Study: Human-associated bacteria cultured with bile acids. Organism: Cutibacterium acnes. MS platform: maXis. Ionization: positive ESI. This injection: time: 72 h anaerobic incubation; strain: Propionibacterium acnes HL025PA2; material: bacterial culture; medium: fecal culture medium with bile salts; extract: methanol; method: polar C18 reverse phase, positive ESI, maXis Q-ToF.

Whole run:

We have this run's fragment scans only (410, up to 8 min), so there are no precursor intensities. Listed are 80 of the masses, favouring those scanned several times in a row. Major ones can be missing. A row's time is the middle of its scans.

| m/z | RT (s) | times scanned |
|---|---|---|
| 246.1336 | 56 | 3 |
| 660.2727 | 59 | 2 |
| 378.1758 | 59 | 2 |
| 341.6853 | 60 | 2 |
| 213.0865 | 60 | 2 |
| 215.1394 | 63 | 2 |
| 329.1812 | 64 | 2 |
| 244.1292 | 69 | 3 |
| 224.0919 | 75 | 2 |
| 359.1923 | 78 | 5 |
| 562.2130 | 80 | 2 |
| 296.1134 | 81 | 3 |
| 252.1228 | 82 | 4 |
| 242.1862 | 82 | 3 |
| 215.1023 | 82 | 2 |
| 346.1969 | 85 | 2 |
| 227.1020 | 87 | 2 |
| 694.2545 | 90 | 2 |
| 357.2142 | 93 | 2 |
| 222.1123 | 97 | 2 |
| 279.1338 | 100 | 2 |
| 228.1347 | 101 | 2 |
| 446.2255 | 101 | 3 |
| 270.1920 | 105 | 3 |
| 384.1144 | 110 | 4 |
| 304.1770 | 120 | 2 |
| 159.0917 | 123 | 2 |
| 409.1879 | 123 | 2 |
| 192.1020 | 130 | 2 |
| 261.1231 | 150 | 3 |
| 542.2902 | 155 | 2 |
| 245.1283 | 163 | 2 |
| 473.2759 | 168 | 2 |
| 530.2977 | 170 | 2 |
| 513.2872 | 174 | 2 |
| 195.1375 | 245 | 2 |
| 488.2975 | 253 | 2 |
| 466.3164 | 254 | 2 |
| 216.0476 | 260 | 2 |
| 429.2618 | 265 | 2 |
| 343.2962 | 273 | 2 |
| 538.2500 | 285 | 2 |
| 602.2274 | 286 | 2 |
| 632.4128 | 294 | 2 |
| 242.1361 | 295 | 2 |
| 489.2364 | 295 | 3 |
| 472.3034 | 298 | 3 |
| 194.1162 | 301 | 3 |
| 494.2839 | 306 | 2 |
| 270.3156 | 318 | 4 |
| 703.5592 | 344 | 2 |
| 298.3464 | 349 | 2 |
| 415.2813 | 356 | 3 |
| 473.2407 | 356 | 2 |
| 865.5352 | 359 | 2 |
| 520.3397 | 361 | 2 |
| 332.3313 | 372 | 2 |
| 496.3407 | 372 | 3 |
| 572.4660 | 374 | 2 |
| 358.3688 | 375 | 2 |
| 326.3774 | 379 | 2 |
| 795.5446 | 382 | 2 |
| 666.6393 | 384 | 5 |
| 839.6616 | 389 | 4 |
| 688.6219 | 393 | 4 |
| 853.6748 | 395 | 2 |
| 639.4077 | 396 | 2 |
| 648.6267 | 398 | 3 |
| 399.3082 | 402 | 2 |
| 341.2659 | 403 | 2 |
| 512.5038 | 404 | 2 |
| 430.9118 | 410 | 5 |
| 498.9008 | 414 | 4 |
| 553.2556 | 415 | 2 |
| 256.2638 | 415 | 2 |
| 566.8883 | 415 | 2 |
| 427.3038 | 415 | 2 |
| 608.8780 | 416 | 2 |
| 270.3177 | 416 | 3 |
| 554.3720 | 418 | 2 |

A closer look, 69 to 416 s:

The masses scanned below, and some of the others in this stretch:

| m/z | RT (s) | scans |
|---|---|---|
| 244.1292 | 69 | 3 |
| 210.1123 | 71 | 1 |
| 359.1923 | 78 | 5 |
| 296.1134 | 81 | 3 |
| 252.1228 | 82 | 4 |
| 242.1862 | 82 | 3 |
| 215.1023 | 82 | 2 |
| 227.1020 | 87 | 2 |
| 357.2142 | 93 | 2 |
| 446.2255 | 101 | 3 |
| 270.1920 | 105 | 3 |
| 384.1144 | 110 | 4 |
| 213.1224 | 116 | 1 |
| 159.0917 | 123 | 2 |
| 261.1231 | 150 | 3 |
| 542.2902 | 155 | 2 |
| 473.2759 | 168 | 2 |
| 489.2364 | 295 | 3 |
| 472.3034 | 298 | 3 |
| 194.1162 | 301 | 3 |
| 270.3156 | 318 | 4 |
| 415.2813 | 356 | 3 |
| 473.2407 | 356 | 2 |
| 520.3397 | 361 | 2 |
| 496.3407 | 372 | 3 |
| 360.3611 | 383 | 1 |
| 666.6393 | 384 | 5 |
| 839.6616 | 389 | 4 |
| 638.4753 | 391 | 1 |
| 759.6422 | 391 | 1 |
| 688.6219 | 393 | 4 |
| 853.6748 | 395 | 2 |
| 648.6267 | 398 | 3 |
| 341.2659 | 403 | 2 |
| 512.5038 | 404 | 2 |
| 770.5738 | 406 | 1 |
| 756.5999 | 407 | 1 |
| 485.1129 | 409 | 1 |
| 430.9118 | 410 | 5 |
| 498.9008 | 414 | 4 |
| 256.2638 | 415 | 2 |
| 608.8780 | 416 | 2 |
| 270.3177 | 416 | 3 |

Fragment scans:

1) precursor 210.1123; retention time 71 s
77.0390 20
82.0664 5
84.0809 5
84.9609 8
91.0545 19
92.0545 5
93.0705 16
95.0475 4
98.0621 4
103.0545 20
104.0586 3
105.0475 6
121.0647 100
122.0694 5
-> The ion is C11H16NO3+.
Peak assignments:
121.0647: C8H9O+
103.0545: C8H7+
93.0705: C7H9+
91.0545: C7H7+
84.0809: C5H10N+
77.0390: C6H5+

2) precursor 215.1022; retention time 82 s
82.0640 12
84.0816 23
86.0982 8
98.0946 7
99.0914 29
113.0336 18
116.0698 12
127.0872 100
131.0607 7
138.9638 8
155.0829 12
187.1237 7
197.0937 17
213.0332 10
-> The ion is C9H15N2O4+.
Peak assignments:
131.0607: C8H7N2+
127.0872: C6H11N2O+
116.0698: C5H10NO2+
113.0336: C4H5N2O2+
99.0914: C5H11N2+
84.0816: C5H10N+

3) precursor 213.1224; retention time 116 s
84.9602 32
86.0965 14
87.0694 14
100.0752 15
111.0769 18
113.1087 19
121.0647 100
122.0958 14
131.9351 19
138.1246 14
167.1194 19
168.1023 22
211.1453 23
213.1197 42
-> Tentative composition C10H17N2O3+. This scan alone may not settle the call. Some main peaks are unassigned, so the spectrum may be mixed.

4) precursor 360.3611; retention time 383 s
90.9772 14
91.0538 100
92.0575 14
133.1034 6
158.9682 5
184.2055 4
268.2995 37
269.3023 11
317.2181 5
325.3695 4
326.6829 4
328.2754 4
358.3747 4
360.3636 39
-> Tentatively Cetalkonium, CCCCCCCCCCCCCCCC[N+](C)(C)Cc1ccccc1 or a related isomer (C25H46N, [M]+). Class: Benzene and substituted derivatives.
Peak assignments:
360.3636: C25H46N+ precursor
268.2995: C18H38N+
91.0538: C7H7+

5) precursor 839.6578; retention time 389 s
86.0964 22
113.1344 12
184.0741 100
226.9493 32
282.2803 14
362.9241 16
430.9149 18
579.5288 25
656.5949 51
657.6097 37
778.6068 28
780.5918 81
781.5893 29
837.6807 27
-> Tentative composition C46H93N2NaO7P+.
Peak assignments:
780.5918: C43H84NNaO7P+
778.6068: C44H86NNaO6P+
282.2803: C18H36NO+
86.0964: C5H12N+

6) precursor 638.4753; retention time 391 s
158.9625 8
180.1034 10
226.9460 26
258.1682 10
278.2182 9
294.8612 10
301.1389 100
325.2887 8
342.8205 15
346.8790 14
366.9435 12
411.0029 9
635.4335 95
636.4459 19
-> Tentative composition C33H69NO8P+. This scan alone may not settle the call. Some main peaks are unassigned, so the spectrum may be mixed.

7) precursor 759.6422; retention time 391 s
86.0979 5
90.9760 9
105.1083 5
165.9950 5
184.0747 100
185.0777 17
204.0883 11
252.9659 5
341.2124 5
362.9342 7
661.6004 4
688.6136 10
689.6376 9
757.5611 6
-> Tentatively the lipid SM 38:1;O2 (C43H87N2O6P, [M+H]+). This scan alone may not settle the call.
Peak assignments:
661.6004: C38H82N2O4P+
204.0883: C11H12N2O2+•
184.0747: C12H10NO+

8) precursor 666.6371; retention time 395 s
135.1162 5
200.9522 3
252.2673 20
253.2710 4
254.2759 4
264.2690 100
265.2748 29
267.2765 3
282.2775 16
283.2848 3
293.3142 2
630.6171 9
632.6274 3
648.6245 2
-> C42H84NO4+; most likely C42H83NO4 as [M+H]+. No structure assigned. Class: Sphingolipids.
Peak assignments:
630.6171: C42H80NO2+
282.2775: C18H36NO+
264.2690: C18H34N+
252.2673: C17H34N+
135.1162: C10H15+

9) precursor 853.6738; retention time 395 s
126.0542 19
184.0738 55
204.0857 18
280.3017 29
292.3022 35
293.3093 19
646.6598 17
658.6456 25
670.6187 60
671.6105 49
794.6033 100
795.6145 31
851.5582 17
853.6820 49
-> Tentatively the lipid SM 42:1;O3 (C47H95N2O7P, [M+Na]+). This scan alone may not settle the call.
Peak assignments:
853.6820: C47H95N2NaO7P+ precursor
794.6033: C44H86NNaO7P+
126.0542: C6H8NO2+

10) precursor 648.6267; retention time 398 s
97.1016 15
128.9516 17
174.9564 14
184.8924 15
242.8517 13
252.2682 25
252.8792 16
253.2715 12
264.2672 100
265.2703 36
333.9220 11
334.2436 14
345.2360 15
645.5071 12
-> ceramide; Cer 18:1;O2/24:1; C42H81NO3; [M+H]+.
Peak assignments:
264.2672: C18H34N+
252.2682: C17H34N+
97.1016: C7H13+

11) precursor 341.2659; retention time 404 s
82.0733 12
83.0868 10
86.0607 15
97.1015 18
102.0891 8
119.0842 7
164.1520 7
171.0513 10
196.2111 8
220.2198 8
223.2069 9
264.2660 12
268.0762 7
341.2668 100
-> Low-mass fragments fit 97.1015 C7H13+, 86.0607 C4H8NO+.

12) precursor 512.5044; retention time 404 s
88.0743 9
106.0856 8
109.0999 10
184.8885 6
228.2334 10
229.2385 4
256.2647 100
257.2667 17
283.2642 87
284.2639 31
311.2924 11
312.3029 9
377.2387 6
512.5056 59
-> The ion is C32H66NO3+. This scan alone may not settle the call.
Peak assignments:
512.5056: C32H66NO3+ precursor
283.2642: C18H35O2+
256.2647: C16H34NO+
228.2334: C14H30NO+
106.0856: C4H12NO2+

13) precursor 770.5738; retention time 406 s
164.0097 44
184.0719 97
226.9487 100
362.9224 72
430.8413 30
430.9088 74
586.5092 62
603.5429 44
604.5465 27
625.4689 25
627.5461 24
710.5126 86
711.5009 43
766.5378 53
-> Mass differences fit C3H9N to 711.5009.

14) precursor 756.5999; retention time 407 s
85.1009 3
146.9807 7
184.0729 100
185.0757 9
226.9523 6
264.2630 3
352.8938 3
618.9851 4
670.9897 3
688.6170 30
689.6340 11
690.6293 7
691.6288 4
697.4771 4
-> Tentative composition C42H83N3O6P+.
Peak assignments:
184.0729: C5H15NO4P+

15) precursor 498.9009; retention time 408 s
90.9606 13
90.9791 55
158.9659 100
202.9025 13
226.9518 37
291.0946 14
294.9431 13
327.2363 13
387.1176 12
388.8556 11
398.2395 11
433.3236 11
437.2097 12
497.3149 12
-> Likely salt cluster ion. This scan alone may not settle the call.

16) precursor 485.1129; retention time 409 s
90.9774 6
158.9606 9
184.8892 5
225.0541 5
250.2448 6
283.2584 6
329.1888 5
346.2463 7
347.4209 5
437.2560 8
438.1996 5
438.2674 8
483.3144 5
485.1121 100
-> Tentative composition C23H21F3N2NaO3S+. Another ion of the same compound would help confirm this.

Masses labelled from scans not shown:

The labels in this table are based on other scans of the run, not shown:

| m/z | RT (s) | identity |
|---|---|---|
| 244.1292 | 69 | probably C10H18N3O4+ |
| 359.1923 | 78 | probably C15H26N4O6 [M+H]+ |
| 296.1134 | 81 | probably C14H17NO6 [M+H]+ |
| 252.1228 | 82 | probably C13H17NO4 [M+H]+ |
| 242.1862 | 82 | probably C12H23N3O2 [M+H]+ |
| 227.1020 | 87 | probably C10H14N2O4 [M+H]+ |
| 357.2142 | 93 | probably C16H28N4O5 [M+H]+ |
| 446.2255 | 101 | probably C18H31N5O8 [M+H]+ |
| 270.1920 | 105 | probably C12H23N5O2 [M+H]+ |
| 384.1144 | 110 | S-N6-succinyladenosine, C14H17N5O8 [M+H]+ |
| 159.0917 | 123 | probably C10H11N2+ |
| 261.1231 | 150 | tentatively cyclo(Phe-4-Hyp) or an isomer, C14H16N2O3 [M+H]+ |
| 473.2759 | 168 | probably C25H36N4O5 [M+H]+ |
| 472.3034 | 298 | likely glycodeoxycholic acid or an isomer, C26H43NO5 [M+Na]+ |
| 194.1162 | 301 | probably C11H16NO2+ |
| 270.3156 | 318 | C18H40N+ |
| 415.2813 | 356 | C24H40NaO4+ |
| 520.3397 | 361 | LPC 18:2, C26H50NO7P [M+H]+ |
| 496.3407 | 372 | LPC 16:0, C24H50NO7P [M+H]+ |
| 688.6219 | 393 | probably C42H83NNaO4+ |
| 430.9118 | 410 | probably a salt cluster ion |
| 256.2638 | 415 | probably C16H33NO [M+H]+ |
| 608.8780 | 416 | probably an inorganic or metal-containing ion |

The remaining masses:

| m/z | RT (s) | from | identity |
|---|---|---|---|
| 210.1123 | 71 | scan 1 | C11H16NO3+ |
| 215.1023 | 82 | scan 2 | C9H15N2O4+ |
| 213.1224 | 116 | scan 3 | tentatively C10H17N2O3+ (the spectrum may be mixed) |
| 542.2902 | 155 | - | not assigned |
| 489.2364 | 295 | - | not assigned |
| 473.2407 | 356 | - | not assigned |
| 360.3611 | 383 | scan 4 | tentatively Cetalkonium or an isomer, C25H46N [M]+, usually a lab contaminant |
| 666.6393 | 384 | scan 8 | probably C42H83NO4 [M+H]+ |
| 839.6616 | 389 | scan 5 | tentatively C46H93N2NaO7P+ |
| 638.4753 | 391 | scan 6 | tentatively C33H69NO8P+ (the spectrum may be mixed) |
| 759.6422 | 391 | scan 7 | tentatively SM 38:1;O2, C43H87N2O6P [M+H]+ |
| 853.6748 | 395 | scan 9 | tentatively SM 42:1;O3, C47H95N2O7P [M+Na]+ |
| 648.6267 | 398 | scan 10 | Cer 18:1;O2/24:1, C42H81NO3 [M+H]+ |
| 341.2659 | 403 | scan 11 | not assigned |
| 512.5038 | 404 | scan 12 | probably C32H66NO3+ |
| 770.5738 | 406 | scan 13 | not assigned |
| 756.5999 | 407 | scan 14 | tentatively C42H83N3O6P+ |
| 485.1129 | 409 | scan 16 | tentatively C23H21F3N2NaO3S+ |
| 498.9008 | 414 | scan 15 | probably a salt cluster ion |
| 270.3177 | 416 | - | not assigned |